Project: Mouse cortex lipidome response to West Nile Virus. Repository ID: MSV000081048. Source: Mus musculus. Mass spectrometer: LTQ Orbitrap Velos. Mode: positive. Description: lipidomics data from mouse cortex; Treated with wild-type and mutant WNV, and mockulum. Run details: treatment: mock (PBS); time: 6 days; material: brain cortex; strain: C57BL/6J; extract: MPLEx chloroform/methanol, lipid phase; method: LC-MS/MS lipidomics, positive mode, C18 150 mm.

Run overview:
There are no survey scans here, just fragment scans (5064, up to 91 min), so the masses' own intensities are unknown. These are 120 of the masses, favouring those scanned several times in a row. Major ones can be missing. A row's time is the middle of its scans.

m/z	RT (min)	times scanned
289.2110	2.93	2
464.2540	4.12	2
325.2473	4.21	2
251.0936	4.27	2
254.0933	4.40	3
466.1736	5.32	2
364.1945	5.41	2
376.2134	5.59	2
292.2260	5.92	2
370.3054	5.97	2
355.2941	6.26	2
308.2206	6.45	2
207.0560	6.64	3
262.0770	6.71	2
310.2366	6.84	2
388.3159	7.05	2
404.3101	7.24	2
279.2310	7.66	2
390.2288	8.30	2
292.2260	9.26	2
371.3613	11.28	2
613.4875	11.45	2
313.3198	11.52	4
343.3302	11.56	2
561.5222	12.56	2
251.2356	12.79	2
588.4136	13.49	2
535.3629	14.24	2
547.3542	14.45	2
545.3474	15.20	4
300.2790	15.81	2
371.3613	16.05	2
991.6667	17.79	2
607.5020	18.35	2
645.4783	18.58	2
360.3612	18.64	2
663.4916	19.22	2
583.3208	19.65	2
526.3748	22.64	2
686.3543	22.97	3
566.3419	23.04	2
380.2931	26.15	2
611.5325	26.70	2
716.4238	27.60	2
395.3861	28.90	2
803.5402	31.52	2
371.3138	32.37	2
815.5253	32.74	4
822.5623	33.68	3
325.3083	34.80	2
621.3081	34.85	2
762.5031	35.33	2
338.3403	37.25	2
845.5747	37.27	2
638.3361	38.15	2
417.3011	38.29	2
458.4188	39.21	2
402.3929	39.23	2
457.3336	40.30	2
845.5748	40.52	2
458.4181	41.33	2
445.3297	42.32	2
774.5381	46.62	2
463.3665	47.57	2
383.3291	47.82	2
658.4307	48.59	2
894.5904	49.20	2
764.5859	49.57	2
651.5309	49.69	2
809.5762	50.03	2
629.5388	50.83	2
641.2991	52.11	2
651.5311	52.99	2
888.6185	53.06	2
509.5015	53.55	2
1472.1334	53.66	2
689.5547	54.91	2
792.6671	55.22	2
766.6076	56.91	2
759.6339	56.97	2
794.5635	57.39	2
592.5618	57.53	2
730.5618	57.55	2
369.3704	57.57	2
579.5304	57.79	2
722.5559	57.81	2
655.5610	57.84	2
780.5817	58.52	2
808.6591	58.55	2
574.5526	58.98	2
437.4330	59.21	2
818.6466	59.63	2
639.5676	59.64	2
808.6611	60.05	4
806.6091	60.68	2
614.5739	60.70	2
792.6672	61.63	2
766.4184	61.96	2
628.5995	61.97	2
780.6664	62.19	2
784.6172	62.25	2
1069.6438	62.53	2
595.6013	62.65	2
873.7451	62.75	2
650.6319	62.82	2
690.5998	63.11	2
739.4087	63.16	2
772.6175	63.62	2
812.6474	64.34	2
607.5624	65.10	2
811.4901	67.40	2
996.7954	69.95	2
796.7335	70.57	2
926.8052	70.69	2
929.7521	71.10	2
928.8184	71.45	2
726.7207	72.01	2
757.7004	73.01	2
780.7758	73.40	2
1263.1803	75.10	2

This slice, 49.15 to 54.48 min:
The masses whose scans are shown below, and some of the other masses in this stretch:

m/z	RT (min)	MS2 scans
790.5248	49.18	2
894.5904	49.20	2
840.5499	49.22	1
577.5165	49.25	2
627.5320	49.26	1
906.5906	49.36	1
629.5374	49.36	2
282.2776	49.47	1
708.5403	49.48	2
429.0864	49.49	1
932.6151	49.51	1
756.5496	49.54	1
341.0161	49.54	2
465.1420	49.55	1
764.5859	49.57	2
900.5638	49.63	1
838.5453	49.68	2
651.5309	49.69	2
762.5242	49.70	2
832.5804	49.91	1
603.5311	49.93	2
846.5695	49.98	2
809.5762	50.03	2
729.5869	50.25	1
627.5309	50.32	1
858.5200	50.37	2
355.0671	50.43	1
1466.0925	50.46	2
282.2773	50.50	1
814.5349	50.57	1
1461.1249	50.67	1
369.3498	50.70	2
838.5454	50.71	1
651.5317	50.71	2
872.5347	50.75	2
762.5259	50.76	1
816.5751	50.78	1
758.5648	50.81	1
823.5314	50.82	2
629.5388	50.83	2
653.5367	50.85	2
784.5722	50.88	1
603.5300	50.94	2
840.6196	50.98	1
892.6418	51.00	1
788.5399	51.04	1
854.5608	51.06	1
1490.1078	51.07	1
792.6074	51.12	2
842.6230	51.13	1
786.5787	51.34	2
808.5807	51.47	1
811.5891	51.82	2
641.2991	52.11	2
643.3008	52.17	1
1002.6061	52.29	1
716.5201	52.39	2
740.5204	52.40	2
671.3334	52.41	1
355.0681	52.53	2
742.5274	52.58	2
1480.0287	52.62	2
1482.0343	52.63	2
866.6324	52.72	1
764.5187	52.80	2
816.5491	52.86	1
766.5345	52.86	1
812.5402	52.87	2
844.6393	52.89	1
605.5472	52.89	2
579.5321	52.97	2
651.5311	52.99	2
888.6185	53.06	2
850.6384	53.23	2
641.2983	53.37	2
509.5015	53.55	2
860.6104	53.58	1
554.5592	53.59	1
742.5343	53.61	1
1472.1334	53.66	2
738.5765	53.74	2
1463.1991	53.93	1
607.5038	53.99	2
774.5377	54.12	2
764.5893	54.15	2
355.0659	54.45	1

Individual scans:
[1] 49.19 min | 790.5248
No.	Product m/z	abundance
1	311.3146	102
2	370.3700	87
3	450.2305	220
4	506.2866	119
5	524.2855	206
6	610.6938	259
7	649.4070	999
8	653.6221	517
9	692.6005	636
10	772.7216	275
Best ion formula, uncertain: C45H75NO8P+. The selected precursor is its M+2 isotope peak.

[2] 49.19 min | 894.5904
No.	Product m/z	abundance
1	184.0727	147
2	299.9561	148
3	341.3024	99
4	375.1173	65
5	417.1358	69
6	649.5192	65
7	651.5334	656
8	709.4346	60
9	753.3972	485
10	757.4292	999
Not annotated.

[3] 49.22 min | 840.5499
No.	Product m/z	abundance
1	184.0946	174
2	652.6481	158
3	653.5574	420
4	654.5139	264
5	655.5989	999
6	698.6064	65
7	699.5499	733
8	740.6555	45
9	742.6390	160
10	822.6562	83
Ion formula C49H79NO8P+; adduct and structure open. This scan alone may not settle the call.

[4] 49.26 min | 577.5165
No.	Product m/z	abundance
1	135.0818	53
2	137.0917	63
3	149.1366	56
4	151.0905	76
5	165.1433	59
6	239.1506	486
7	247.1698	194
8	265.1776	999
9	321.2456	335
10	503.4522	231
Ion formula C37H69O4+; adduct and structure open. This scan alone may not settle the call.

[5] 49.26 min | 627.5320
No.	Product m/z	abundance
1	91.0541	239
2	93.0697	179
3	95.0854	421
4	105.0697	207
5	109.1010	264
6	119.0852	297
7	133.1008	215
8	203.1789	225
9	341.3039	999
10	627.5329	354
Best ion formula, uncertain: C41H71O4+.
Peaks: 627.5329: C41H71O4+ precursor; 341.3039: C21H41O3+; 203.1789: C15H23+; 133.1008: C10H13+; 119.0852: C9H11+; 109.1010: C8H13+; 105.0697: C8H9+; 95.0854: C7H11+; 93.0697: C7H9+; 91.0541: C7H7+

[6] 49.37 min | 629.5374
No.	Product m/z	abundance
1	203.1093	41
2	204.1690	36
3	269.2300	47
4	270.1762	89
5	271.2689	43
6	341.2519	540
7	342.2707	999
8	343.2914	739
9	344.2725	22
Best ion formula, uncertain: C41H71O4+. The selected precursor is its M+2 isotope peak.

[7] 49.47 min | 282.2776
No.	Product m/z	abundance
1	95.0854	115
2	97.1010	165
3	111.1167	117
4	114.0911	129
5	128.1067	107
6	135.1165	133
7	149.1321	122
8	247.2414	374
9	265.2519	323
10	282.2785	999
A weak lead: FA 18:1 amide, C18H35NO, [M+H]+.
Peaks: 282.2785: C18H36NO+ precursor; 265.2519: C18H33O+ (loss of NH3); 247.2414: C18H31+ (loss of H2O + NH3); 149.1321: C11H17+; 135.1165: C10H15+; 128.1067: C7H14NO+ (loss of C11H22); 114.0911: C6H12NO+ (loss of C12H24); 111.1167: C8H15+ (loss of C10H21NO); 97.1010: C7H13+ (loss of C11H23NO); 95.0854: C7H11+ (loss of C11H25NO)

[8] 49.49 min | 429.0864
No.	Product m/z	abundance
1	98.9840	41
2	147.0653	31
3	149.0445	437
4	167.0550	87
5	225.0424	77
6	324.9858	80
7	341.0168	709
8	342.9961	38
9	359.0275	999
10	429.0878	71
Reads as siloxane background ion.

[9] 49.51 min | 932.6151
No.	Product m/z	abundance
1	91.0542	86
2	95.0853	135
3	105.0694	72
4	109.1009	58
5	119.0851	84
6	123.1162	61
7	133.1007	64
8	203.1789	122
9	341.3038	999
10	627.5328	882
By mass alone: 133.1007 C10H13+, 123.1162 C9H15+, 119.0851 C9H11+, 109.1009 C8H13+, 105.0694 C8H9+, 95.0853 C7H11+, 91.0542 C7H7+.

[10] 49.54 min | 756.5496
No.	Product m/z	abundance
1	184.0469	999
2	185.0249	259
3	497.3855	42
Best ion formula, uncertain: C42H79NO8P+. This scan alone may not settle the call.

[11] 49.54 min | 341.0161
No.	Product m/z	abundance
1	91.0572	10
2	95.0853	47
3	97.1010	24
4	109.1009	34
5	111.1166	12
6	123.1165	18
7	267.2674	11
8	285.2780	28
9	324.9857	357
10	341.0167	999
By mass alone: 123.1165 C9H15+, 109.1009 C8H13+, 97.1010 C7H13+, 95.0853 C7H11+. Ranked ion formulas (unconfirmed): C10H15O9P2+, score 0.23.

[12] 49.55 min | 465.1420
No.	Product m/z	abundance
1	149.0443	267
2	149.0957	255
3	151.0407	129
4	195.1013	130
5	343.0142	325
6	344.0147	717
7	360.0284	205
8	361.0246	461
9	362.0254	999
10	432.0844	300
By mass alone: 149.0957 C10H13O+.

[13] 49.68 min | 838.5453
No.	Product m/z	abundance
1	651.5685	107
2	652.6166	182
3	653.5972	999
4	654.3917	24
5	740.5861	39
Best ion formula, uncertain: C46H79NO10P+. The selected precursor is its M+2 isotope peak.

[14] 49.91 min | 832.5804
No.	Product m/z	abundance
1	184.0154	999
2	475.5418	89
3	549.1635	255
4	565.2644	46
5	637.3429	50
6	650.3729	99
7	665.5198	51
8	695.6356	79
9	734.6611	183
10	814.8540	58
Probably PC 40:7, C48H82NO8P, as [M+H]+.
Peaks: 184.0154: C7H7NO3P+

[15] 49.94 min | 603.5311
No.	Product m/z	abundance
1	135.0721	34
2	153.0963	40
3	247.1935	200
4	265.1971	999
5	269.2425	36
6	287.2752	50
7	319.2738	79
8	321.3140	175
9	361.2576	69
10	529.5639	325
Ion formula C39H71O4+; adduct and structure open. This scan alone may not settle the call.

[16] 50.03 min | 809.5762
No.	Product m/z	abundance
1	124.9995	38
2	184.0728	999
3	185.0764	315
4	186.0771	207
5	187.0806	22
A weak lead: PE 40:6, C45H78NO8P, [M+NH4]+. This scan alone may not settle the call.
Peaks: 184.0728: C5H15NO4P+

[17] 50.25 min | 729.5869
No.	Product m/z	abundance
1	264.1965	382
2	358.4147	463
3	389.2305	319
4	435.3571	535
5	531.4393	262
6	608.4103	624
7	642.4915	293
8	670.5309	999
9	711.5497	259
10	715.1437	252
Ion C41H82N2O6P+, likely [M+H]+ of C41H81N2O6P; structure open. This scan alone may not settle the call.

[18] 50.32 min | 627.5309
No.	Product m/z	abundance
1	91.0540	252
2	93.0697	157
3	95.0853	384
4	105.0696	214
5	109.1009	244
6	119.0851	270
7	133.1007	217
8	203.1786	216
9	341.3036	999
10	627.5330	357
Best ion formula, uncertain: C41H71O4+.
Peaks: 627.5330: C41H71O4+ precursor; 341.3036: C21H41O3+; 203.1786: C15H23+; 133.1007: C10H13+; 119.0851: C9H11+; 109.1009: C8H13+; 105.0696: C8H9+; 95.0853: C7H11+; 93.0697: C7H9+; 91.0540: C7H7+

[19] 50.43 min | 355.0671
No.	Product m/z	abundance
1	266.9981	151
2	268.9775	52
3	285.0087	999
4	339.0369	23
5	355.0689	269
Reads as siloxane background ion.

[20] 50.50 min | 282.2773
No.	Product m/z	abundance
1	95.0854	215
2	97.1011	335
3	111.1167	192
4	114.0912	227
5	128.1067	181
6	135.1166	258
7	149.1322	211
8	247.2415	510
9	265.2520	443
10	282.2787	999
A weak lead: FA 18:1 amide, C18H35NO, [M+H]+.
Peaks: 282.2787: C18H36NO+ precursor; 265.2520: C18H33O+ (loss of NH3); 247.2415: C18H31+ (loss of H2O + NH3); 149.1322: C11H17+; 135.1166: C10H15+; 128.1067: C7H14NO+ (loss of C11H22); 114.0912: C6H12NO+ (loss of C12H24); 111.1167: C8H15+ (loss of C10H21NO); 97.1011: C7H13+ (loss of C11H23NO); 95.0854: C7H11+ (loss of C11H25NO)

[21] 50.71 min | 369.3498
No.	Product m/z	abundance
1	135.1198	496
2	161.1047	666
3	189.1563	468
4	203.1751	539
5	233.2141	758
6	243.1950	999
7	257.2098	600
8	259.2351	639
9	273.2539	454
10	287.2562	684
Ion formula C27H45+; adduct and structure open. This scan alone may not settle the call. Some main peaks are unassigned, so the spectrum may be mixed.

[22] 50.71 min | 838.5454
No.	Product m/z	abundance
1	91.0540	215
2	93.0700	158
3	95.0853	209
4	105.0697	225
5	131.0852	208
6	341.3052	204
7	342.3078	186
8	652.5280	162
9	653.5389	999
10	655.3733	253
A weak lead: PS 40:6, C46H78NO10P, [M+H]+. The selected precursor is its M+2 isotope peak.

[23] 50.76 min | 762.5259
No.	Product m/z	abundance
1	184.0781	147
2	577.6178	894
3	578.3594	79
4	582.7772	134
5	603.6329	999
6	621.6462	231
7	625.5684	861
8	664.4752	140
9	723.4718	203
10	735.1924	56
Best ion formula, uncertain: C40H77NO10P+. This scan alone may not settle the call. Some main peaks are unassigned, so the spectrum may be mixed.

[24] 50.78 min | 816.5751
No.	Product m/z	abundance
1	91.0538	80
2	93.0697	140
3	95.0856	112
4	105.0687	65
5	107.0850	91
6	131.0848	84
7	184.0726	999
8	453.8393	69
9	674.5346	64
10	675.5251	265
A weak lead: PC 36:3;O2, C44H82NO10P, [M+H]+. This scan alone may not settle the call.
Peaks: 674.5346: C41H72NO6+; 184.0726: C5H15NO4P+; 131.0848: C10H11+; 107.0850: C8H11+; 105.0687: C8H9+; 95.0856: C7H11+; 93.0697: C7H9+; 91.0538: C7H7+

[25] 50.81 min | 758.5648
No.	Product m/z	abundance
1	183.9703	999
Best ion formula, uncertain: C42H81NO8P+. This scan alone may not settle the call. Some main peaks are unassigned, so the spectrum may be mixed.

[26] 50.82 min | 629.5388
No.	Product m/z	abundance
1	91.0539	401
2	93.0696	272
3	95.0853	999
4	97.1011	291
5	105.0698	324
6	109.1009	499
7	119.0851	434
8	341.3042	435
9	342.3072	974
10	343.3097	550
Best ion formula, uncertain: C41H71O4+.

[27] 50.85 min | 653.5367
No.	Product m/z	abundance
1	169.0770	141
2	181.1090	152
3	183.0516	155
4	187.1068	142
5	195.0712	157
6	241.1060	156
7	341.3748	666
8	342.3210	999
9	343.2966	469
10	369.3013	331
Best ion formula, uncertain: C43H71O4+. The selected precursor is its M+2 isotope peak.

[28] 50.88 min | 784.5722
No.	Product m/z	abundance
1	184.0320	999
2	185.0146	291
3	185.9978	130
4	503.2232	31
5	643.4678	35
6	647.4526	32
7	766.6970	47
Best ion formula, uncertain: C44H81NO8P+. The selected precursor is its M+2 isotope peak.

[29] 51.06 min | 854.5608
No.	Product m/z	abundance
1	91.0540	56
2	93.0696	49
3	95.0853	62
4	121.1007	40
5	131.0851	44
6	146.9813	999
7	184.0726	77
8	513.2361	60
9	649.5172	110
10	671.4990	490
Ion C48H82NNaO8P+, likely [M+Na]+ of C48H82NO8P; structure open. Likely class: Glycerophospholipids.
Peaks: 513.2361: C27H39NaO6P+; 146.9813: C2H5NaO4P+; 131.0851: C10H11+; 95.0853: C7H11+; 93.0696: C7H9+; 91.0540: C7H7+

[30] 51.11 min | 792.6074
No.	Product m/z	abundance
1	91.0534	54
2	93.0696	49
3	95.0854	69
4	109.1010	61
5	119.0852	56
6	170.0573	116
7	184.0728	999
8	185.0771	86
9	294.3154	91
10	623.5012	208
By mass alone: 119.0852 C9H11+, 109.1010 C8H13+, 95.0854 C7H11+, 91.0534 C7H7+.

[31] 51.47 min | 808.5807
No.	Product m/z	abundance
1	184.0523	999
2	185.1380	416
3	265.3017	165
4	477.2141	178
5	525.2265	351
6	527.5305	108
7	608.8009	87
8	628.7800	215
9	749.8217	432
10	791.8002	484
Ion C46H83NO8P+, likely [M+H]+ of C46H82NO8P; structure open. Some main peaks are unassigned, so the spectrum may be mixed.

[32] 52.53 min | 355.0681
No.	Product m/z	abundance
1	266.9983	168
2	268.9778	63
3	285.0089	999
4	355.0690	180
Reads as siloxane background ion.

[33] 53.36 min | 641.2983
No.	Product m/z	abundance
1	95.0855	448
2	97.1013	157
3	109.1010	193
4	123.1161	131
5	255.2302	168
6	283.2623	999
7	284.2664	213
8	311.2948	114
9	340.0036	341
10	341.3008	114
By mass alone: 123.1161 C9H15+, 109.1010 C8H13+, 97.1013 C7H13+, 95.0855 C7H11+.

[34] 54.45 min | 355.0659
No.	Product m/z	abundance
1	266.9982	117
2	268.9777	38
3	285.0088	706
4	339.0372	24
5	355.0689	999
Reads as siloxane background ion.

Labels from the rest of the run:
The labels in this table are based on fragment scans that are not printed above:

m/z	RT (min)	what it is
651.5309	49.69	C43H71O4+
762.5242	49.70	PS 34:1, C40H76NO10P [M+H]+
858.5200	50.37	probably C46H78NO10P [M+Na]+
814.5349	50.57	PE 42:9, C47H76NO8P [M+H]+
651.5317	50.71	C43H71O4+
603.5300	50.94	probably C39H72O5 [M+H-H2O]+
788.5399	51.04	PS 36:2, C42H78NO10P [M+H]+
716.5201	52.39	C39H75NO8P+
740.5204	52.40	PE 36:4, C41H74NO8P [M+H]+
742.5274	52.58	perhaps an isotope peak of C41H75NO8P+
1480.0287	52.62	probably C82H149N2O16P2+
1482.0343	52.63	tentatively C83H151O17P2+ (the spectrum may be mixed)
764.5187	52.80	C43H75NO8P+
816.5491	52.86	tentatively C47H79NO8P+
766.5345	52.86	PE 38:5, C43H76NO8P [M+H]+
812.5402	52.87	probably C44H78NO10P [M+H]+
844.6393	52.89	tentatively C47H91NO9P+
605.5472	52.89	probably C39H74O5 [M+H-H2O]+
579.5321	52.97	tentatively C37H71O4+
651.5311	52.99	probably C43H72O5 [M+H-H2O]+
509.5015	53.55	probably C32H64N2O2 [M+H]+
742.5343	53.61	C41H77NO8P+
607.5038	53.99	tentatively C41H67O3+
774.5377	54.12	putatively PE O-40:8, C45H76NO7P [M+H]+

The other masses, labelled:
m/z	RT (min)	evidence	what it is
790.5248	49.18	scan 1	perhaps an isotope peak of C45H75NO8P+
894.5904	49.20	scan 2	unlabelled
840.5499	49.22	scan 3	probably C49H79NO8P+
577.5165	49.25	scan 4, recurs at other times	probably C37H69O4+ (perhaps background, or a peak's tail)
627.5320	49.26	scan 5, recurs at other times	tentatively C41H71O4+ (perhaps background, or a peak's tail)
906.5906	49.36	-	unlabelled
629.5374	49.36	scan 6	perhaps an isotope peak of C41H71O4+
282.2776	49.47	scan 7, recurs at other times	tentatively FA 18:1 amide, C18H35NO [M+H]+, usually a lab contaminant (perhaps background, or a peak's tail)
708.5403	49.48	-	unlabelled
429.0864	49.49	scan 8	probably a siloxane background ion
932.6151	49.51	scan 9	unlabelled
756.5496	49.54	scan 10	tentatively C42H79NO8P+
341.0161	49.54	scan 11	unlabelled
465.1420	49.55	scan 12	unlabelled
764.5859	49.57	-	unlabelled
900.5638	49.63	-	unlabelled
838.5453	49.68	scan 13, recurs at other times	perhaps an isotope peak of C46H79NO10P+ (perhaps background, or a peak's tail)
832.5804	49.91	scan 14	likely PC 40:7, C48H82NO8P [M+H]+
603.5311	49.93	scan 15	probably C39H71O4+
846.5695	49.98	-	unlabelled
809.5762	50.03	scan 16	tentatively PE 40:6, C45H78NO8P [M+NH4]+
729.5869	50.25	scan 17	probably C41H81N2O6P [M+H]+
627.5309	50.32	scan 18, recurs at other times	tentatively C41H71O4+ (perhaps background, or a peak's tail)
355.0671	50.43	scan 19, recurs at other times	probably a siloxane background ion (perhaps background, or a peak's tail)
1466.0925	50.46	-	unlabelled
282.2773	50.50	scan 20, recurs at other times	tentatively FA 18:1 amide, C18H35NO [M+H]+, usually a lab contaminant (perhaps background, or a peak's tail)
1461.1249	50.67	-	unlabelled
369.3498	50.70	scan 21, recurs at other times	probably C27H45+ (the spectrum may be mixed) (perhaps background, or a peak's tail)
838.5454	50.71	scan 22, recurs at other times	perhaps an isotope peak of C46H79NO10P+ (perhaps background, or a peak's tail)
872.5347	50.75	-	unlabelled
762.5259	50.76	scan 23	tentatively C40H77NO10P+ (the spectrum may be mixed)
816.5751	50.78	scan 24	tentatively PC 36:3;O2, C44H82NO10P [M+H]+
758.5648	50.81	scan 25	tentatively C42H81NO8P+ (the spectrum may be mixed)
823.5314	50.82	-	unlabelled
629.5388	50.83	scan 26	perhaps an isotope peak of C41H71O4+
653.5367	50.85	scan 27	perhaps an isotope peak of C43H71O4+
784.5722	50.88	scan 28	perhaps an isotope peak of C44H81NO8P+
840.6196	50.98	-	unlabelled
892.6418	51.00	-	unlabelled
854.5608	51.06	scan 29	probably C48H82NO8P [M+Na]+
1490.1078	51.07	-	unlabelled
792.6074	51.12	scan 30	unlabelled
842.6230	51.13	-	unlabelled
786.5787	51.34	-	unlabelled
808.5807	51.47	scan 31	probably C46H82NO8P [M+H]+ (the spectrum may be mixed)
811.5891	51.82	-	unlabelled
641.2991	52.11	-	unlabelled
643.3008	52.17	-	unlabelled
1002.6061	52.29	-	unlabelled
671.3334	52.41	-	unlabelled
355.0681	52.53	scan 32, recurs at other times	probably a siloxane background ion (perhaps background, or a peak's tail)
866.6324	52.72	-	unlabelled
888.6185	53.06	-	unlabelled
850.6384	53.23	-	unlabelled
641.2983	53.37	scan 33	unlabelled
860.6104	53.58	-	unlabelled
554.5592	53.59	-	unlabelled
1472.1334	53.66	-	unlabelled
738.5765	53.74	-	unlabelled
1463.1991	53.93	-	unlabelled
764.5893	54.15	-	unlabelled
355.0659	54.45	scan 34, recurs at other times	probably a siloxane background ion (perhaps background, or a peak's tail)